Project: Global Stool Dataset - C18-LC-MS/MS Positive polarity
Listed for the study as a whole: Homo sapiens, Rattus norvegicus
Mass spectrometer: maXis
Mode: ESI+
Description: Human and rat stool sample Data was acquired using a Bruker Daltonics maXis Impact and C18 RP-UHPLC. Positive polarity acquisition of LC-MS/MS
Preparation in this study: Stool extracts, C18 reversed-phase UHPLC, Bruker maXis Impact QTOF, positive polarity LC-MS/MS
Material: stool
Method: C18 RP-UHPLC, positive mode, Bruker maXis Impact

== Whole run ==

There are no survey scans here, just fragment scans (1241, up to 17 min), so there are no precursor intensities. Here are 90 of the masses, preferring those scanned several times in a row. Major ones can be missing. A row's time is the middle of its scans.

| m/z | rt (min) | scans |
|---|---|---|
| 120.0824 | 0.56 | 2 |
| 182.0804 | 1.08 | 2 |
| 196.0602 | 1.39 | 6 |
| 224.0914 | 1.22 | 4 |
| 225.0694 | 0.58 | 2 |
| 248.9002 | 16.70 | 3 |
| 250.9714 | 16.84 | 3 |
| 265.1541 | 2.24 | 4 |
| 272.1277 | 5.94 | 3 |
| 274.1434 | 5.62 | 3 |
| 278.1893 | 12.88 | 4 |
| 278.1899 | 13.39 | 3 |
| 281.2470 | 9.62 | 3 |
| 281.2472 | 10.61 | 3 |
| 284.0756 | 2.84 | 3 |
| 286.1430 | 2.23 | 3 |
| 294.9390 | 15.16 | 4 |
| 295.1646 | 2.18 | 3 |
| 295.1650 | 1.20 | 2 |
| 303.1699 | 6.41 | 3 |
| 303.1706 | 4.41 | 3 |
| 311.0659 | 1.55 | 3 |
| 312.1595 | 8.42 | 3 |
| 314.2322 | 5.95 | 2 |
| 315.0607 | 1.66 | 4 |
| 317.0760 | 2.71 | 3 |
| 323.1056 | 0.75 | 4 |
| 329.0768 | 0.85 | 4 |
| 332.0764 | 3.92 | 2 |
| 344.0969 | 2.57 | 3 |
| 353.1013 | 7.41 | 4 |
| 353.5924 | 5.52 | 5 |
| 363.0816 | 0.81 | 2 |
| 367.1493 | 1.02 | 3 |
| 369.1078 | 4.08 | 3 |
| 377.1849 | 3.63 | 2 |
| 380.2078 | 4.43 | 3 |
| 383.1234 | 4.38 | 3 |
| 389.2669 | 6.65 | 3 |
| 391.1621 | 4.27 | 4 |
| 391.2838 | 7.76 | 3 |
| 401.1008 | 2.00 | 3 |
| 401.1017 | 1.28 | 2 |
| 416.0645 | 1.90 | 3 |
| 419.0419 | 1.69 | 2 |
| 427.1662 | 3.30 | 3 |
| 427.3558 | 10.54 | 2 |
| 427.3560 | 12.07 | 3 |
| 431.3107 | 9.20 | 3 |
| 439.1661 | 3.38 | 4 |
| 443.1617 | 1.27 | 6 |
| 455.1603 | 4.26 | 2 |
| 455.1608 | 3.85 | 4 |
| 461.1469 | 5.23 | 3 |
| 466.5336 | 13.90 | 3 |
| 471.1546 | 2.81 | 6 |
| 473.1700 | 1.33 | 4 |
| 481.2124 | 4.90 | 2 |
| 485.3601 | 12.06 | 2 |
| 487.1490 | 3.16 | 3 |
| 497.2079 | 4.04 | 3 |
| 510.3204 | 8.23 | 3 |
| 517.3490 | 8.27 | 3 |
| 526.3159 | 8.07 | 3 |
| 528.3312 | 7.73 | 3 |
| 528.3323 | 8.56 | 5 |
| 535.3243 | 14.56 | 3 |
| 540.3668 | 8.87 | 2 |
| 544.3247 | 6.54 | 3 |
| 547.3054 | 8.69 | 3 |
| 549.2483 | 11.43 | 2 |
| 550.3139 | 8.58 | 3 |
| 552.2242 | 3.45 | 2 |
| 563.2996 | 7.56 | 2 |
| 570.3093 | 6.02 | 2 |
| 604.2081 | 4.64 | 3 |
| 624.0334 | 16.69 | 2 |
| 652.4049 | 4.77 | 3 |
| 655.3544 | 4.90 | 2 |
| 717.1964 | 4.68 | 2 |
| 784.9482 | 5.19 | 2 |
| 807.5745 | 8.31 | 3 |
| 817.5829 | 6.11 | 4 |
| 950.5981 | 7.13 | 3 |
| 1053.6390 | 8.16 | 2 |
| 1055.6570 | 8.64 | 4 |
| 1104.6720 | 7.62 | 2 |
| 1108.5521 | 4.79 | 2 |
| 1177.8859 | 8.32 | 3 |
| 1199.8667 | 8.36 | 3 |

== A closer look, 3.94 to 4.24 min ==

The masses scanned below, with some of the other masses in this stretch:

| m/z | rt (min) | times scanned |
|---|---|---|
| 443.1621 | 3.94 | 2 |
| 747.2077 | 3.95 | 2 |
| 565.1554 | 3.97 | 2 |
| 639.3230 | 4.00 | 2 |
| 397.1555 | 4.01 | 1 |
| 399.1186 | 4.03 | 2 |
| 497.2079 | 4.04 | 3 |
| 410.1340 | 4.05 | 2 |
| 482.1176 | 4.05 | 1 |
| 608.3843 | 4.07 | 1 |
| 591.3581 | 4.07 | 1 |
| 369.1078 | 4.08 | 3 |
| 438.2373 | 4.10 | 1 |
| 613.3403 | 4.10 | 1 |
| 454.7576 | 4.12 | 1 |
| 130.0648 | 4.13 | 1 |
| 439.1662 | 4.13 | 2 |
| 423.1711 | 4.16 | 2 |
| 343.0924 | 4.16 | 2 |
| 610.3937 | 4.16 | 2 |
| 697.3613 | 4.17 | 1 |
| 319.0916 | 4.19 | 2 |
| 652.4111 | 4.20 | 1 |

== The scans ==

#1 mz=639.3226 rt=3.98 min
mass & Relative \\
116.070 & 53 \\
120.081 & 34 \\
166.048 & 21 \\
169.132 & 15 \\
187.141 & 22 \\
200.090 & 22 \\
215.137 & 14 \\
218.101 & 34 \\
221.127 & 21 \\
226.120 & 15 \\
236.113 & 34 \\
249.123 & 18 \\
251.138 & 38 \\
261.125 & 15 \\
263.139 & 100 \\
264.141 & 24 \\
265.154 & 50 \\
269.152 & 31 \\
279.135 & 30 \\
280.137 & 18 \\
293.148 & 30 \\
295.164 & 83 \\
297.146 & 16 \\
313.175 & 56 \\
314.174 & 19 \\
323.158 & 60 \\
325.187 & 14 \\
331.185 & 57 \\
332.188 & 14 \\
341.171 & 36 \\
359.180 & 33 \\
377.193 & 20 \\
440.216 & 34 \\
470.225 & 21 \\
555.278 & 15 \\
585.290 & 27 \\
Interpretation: Tentative composition C30H47N4O11+. (p = 0.64).
Peak formulas, by exact mass:
  116.070: C5H10NO2+
  120.081: C8H10N+
  166.048: C6H6N4O2+•
  169.132: C9H17N2O+
  200.090: C7H12N4O3+•
  218.101: C9H16NO5+
  221.127: C12H17N2O2+
  236.113: C9H18NO6+
  249.123: C13H17N2O3+
  251.138: C13H19N2O3+
  263.139: C14H19N2O3+
  265.154: C14H21N2O3+
  279.135: C14H19N2O4+
  293.148: C15H21N2O4+
  295.164: C15H23N2O4+
  313.175: C15H25N2O5+
  314.174: C19H24NO3+
  323.158: C16H23N2O5+
  331.185: C15H27N2O6+
  341.171: C16H25N2O6+
  359.180: C16H27N2O7+
  470.225: C22H34N2O9+•
  585.290: C30H41N4O8+ (loss of 3 H2O)
Chance of each structure for C30H46N4O11 [M+H]+:
  CC(C)CC(NC(=O)C(NCC(=O)C(O)C(O)C(O)CO)C(C)O)C(=O)NC(Cc1ccccc1)C(=O)N1CCCC1C(=O)O (in silico) 14%
  not listed 86%

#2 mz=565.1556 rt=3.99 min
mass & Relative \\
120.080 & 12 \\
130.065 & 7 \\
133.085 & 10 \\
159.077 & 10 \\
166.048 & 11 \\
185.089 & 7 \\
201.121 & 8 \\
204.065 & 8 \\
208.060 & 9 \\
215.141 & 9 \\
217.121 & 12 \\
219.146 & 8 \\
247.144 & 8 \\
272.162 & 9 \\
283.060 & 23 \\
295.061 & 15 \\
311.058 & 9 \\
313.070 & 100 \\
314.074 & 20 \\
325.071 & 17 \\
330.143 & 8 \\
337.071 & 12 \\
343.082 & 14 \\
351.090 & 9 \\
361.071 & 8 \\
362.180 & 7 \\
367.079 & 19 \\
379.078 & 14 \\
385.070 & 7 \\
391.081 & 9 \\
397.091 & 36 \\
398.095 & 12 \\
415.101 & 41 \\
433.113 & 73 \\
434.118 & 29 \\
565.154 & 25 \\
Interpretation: Level 3: C26H28O14 | [M+H]+ | O=c1c(-c2ccc(O)cc2)coc2c(C3OC(CO)C(O)C(OC4OCC(O)C(O)C4O)C3O)c(O)cc(O)c12 or isomer. Belongs to Phenylpropanoids and polyketides > Isoflavonoids.
Peak formulas, by exact mass:
  283.060: C16H11O5+
  313.070: C17H13O6+
  325.071: C18H13O6+
  337.071: C19H13O6+
  343.082: C18H15O7+
  351.090: C13H19O11+
  367.079: C20H15O7+
  397.091: C21H17O8+
  415.101: C21H19O9+
  433.113: C21H21O10+
  565.154: precursor

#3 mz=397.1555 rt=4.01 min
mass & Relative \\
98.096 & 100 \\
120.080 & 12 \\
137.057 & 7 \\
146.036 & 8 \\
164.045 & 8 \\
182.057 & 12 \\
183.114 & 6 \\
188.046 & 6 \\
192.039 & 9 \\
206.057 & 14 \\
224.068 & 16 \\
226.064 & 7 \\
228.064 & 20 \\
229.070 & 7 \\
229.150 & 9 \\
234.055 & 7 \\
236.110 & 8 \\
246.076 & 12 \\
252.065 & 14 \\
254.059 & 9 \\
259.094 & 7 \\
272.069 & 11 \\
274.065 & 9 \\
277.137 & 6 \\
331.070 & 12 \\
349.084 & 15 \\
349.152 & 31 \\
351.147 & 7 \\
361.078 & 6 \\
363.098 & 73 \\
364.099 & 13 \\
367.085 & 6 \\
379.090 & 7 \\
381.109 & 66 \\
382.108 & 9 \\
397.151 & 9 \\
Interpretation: Precursor loses CH4S to 349.152. Small ions: 120.080 C8H10N+, 98.096 C6H12N+.

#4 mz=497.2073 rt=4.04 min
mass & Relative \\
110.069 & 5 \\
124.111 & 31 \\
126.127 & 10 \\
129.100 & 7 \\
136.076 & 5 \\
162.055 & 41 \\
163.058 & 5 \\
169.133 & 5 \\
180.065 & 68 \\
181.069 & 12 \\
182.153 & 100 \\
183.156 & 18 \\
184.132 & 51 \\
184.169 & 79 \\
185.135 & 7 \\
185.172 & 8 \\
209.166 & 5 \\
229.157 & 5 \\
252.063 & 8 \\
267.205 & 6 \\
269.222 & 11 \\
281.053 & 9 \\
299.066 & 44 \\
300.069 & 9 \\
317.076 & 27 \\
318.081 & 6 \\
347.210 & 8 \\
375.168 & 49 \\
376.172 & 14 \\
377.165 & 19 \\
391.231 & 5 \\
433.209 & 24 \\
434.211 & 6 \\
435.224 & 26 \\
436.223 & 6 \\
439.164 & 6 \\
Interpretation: Small ions: 136.076 C8H10NO+, 126.127 C8H16N+, 124.111 C8H14N+.

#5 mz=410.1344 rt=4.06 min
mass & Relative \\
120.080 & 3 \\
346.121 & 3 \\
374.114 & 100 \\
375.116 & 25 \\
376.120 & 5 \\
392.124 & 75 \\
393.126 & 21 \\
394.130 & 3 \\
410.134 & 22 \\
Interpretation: Tentative composition C21H20N3O6+. (p = 0.60).
Peak formulas, by exact mass:
  374.114: C21H16N3O4+ (loss of 2 H2O)
  392.124: C21H18N3O5+ (loss of H2O)
  410.134: precursor

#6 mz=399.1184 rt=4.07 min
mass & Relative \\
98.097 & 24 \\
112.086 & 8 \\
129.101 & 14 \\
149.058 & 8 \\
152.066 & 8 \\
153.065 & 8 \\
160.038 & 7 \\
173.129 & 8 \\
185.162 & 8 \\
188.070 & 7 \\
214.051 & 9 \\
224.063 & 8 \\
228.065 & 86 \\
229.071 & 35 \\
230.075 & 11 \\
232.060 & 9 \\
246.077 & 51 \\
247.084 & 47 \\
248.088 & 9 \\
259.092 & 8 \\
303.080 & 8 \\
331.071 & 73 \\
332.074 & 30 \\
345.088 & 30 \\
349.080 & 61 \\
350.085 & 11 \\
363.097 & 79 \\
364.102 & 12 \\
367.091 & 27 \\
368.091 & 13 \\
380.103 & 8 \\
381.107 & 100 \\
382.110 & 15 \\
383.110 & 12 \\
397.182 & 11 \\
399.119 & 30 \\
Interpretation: C20H19N2O7+; most likely C20H18N2O7 as [M+H]+. No structure assigned. (p = 0.77).
Peak formulas, by exact mass:
  98.097: C6H12N+
  153.065: C7H9N2O2+
  188.070: C11H10NO2+
  214.051: C12H8NO3+
  228.065: C13H10NO3+
  232.060: C12H10NO4+
  246.077: C16H10N2O+•
  247.084: C13H13NO4+•
  331.071: C19H11N2O4+
  345.088: C20H13N2O4+ (loss of 3 H2O)
  349.080: C19H13N2O5+
  363.097: C20H15N2O5+ (loss of 2 H2O)
  367.091: C19H15N2O6+ (loss of CH4O)
  381.107: C20H17N2O6+ (loss of H2O)
  399.119: precursor

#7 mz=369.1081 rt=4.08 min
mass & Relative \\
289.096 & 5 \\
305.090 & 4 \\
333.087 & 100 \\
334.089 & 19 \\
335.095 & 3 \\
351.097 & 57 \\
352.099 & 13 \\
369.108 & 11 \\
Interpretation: C19H17N2O6+; most likely C19H16N2O6 as [M+H]+. No structure assigned. (p = 0.84).
Peak formulas, by exact mass:
  289.096: C18H13N2O2+ (loss of CH4O4)
  333.087: C19H13N2O4+ (loss of 2 H2O)
  351.097: C19H15N2O5+ (loss of H2O)
  369.108: precursor

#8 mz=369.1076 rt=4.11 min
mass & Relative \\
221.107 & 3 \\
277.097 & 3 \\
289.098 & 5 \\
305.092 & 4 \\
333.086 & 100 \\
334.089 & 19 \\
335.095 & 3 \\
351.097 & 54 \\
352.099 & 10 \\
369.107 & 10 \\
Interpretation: C19H17N2O6+; most likely C19H16N2O6 as [M+H]+. No structure assigned. (p = 0.84).
Peak formulas, by exact mass:
  289.098: C18H13N2O2+ (loss of CH4O4)
  333.086: C19H13N2O4+ (loss of 2 H2O)
  351.097: C19H15N2O5+ (loss of H2O)
  369.107: precursor

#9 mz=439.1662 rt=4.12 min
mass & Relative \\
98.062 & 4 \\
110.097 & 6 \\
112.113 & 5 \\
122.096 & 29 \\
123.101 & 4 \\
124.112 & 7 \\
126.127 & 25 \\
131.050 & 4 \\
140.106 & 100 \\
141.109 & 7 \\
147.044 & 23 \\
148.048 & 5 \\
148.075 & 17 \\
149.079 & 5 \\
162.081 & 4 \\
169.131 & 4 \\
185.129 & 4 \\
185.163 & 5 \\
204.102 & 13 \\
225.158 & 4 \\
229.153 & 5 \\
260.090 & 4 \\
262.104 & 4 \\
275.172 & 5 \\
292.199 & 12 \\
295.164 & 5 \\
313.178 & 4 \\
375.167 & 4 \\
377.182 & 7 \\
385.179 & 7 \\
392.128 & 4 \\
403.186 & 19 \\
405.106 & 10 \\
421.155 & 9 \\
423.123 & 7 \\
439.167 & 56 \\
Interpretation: Small ions: 126.127 C8H16N+, 124.112 C8H14N+, 122.096 C8H12N+, 110.097 C7H12N+.

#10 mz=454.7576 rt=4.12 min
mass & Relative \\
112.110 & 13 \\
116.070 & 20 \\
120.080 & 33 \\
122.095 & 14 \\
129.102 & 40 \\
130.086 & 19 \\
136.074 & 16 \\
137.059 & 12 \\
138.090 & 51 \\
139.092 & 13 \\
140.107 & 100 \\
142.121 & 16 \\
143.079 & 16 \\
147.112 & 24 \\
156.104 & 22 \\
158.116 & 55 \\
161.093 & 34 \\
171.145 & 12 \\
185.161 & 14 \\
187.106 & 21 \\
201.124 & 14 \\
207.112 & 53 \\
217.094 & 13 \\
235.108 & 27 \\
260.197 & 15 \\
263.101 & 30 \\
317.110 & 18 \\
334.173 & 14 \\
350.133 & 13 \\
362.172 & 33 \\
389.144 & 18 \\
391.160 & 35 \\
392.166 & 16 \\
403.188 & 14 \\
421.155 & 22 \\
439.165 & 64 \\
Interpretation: Small ions: 147.112 C6H15N2O2+, 140.107 C8H14NO+, 122.095 C8H12N+, 120.080 C8H10N+, 116.070 C5H10NO2+.

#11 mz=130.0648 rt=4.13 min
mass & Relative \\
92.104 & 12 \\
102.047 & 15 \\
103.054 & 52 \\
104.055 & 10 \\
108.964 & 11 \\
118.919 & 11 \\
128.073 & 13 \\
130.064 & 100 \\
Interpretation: The ion is C9H8N+.

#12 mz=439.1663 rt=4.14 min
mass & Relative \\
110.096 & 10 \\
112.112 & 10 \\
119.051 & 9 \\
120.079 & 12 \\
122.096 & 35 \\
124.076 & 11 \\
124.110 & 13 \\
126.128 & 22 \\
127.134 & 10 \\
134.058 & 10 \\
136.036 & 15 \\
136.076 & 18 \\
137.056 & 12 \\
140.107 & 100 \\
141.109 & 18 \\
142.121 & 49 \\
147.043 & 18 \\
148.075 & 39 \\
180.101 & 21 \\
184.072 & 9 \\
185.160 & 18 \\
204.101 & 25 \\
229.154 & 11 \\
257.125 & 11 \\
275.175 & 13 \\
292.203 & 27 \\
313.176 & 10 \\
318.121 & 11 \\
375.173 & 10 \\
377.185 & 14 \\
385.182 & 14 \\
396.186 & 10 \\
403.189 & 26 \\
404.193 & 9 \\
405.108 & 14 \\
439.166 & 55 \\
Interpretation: Precursor loses HCl to 403.189. Small ions: 136.076 C8H10NO+, 124.076 C7H10NO+, 122.096 C8H12N+, 112.112 C7H14N+, 110.096 C7H12N+.

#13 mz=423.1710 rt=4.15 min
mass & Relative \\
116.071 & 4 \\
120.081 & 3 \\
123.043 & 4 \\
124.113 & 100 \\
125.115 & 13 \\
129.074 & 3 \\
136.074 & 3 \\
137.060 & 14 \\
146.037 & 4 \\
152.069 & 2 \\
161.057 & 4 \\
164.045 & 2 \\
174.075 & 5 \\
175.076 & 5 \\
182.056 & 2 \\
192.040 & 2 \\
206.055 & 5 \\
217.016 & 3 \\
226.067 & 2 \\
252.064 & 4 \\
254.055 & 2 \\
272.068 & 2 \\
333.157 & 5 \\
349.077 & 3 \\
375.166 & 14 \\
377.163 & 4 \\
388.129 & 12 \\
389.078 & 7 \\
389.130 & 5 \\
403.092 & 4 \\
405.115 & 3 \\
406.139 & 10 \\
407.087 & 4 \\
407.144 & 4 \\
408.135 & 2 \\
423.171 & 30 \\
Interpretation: Tentative composition C18H32ClN2O5S+. (p = 0.58).
Peak formulas, by exact mass:
  124.113: C8H14N+
  137.060: C8H9O2+
  146.037: C6H9ClNO+
  174.075: C7H12NO4+
  175.076: C11H11O2+
  252.064: C9H15ClNO5+
  333.157: C15H26ClN2O4+ (loss of C3H6OS)
  375.166: C17H28ClN2O5+ (loss of CH4S)
  423.171: precursor
Chance of each structure for C18H31ClN2O5S [M+H]+:
  CCCC1=CC(C(=O)NC(C(C)Cl)C2OC(SC)C(O)C(O)C2O)N(C)C1 41%
  not listed 59%

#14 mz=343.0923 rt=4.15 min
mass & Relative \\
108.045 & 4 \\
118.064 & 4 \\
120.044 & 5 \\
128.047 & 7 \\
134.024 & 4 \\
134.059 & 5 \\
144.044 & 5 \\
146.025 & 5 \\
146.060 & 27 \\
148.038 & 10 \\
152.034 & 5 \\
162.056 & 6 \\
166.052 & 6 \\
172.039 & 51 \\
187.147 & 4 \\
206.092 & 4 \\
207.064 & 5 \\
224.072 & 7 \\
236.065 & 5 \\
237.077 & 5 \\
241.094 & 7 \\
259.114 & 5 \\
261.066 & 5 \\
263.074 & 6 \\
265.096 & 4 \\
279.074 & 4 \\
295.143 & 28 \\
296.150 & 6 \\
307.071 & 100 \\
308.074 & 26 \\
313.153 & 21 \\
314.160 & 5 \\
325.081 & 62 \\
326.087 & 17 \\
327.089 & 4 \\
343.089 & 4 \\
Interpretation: C17H15N2O6+; most likely C17H14N2O6 as [M+H]+. No structure assigned. (p = 0.88).
Peak formulas, by exact mass:
  108.045: C6H6NO+
  118.064: C8H8N+
  120.044: C7H6NO+
  134.024: C7H4NO2+
  144.044: C9H6NO+
  146.060: C9H8NO+
  148.038: C8H6NO2+
  152.034: C7H6NO3+
  172.039: C10H6NO2+
  207.064: C11H11O4+
  261.066: C16H9N2O2+
  265.096: C16H13N2O2+ (loss of CH2O4)
  279.074: C16H11N2O3+ (loss of CH2O2 + H2O)
  307.071: C17H11N2O4+ (loss of 2 H2O)
  325.081: C17H13N2O5+ (loss of H2O)
  343.089: precursor

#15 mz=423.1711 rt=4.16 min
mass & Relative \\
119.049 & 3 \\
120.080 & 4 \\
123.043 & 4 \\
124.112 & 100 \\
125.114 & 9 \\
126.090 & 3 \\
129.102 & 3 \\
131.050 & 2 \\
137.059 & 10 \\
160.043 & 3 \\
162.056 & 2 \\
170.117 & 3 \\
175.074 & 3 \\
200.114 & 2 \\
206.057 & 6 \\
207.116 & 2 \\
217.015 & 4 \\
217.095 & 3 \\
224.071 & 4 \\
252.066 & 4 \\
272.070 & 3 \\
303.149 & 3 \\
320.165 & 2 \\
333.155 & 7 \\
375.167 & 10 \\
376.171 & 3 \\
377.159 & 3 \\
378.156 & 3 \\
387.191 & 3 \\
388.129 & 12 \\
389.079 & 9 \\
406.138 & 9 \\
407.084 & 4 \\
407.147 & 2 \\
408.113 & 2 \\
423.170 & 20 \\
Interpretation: Tentative composition C18H32ClN2O5S+. (p = 0.58).
Peak formulas, by exact mass:
  123.043: C7H7O2+
  124.112: C8H14N+
  137.059: C8H9O2+
  206.057: C8H13ClNO3+
  375.167: C17H28ClN2O5+ (loss of CH4S)
  423.170: precursor
Chance of each structure for C18H31ClN2O5S [M+H]+:
  CCCC1=CC(C(=O)NC(C(C)Cl)C2OC(SC)C(O)C(O)C2O)N(C)C1 41%
  not listed 59%

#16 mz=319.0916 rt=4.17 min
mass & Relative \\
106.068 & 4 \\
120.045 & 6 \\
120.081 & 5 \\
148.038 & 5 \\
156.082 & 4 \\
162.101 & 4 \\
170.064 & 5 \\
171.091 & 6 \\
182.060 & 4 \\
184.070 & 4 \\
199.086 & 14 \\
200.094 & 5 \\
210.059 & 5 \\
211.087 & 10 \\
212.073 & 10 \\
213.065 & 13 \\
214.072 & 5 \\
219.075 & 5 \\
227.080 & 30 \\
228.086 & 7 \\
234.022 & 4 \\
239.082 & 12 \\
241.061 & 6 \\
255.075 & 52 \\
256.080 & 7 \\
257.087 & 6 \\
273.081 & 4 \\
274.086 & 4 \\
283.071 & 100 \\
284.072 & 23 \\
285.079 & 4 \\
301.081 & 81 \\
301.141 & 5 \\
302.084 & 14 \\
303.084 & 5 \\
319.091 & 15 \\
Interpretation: C15H15N2O6+; most likely C15H14N2O6 as [M+H]+. No structure assigned. (p = 0.96).
Peak formulas, by exact mass:
  120.045: C7H6NO+
  120.081: C8H10N+
  171.091: C11H11N2+
  182.060: C12H8NO+
  199.086: C12H11N2O+
  211.087: C13H11N2O+
  213.065: C12H9N2O2+
  219.075: C11H11N2O3+
  227.080: C13H11N2O2+ (loss of C2H4O4)
  239.082: C14H11N2O2+ (loss of CH4O4)
  241.061: C13H9N2O3+ (loss of C2H6O3)
  255.075: C14H11N2O3+ (loss of CH2O2 + H2O)
  283.071: C15H11N2O4+ (loss of 2 H2O)
  301.081: C15H13N2O5+ (loss of H2O)
  319.091: precursor

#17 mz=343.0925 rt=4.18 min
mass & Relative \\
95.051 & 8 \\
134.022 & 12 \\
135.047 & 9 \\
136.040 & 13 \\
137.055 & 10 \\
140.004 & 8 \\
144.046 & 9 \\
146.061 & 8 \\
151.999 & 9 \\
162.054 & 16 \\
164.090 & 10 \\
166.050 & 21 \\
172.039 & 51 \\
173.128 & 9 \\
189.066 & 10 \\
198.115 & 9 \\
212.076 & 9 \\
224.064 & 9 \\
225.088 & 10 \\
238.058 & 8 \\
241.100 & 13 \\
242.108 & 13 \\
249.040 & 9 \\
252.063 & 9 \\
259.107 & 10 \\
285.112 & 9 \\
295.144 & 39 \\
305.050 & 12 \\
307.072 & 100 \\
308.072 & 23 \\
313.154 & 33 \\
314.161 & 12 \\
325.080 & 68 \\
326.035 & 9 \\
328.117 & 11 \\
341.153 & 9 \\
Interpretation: Tentative composition C17H15N2O6+. (p = 0.53).
Peak formulas, by exact mass:
  162.054: C9H8NO2+
  166.050: C8H8NO3+
  172.039: C10H6NO2+
  189.066: C10H9N2O2+
  259.107: C14H15N2O3+ (loss of C3O3)
  307.072: C17H11N2O4+ (loss of 2 H2O)
  325.080: C17H13N2O5+ (loss of H2O)

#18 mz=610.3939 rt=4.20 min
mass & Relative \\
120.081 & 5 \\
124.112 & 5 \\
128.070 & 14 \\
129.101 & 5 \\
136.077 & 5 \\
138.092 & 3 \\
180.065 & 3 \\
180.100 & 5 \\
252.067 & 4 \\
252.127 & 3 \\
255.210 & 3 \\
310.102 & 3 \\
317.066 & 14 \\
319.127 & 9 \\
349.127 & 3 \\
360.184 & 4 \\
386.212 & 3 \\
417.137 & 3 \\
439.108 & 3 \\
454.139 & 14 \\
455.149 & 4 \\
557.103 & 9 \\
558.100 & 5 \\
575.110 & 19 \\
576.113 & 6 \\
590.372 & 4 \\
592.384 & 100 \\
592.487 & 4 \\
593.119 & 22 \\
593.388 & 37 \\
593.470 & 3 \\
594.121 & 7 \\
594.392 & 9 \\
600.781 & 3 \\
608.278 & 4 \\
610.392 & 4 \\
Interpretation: Tentative composition C33H56NO9+. (p = 0.55).
Peak formulas, by exact mass:
  120.081: C8H10N+
  124.112: C8H14N+
  128.070: C6H10NO2+
  317.066: C16H13O7+
  592.384: C33H54NO8+ (loss of H2O)
  610.392: precursor

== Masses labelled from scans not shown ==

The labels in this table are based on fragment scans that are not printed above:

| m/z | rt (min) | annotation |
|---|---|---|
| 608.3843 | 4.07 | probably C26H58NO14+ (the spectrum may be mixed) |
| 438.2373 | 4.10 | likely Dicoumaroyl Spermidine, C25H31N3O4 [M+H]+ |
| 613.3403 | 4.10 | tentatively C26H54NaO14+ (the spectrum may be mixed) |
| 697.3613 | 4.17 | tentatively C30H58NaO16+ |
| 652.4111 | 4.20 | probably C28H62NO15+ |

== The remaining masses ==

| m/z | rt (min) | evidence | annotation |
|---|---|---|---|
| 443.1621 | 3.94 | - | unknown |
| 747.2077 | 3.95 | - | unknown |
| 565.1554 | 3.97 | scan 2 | tentatively O=c1c(-c2ccc(O)cc2)coc2c(C3OC(CO)C(O)C(OC4OCC(O)C(O)C4O)C3O)c(O)cc(O)c12 or an isomer, C26H28O14 [M+H]+ |
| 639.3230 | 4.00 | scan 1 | tentatively C30H47N4O11+ |
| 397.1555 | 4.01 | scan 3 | unknown |
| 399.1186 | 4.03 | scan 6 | probably C20H18N2O7 [M+H]+ |
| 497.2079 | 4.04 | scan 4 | unknown |
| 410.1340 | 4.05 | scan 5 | tentatively C21H20N3O6+ |
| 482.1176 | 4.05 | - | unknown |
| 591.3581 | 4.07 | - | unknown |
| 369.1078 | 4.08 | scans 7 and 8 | probably C19H16N2O6 [M+H]+ |
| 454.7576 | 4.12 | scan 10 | unknown |
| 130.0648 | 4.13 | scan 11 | probably C9H8N+ |
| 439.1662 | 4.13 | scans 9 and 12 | unknown |
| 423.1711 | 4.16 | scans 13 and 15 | tentatively C18H32ClN2O5S+ |
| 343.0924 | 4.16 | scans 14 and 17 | probably C17H14N2O6 [M+H]+ |
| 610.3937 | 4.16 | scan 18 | tentatively C33H56NO9+ |
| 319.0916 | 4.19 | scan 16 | probably C15H14N2O6 [M+H]+ |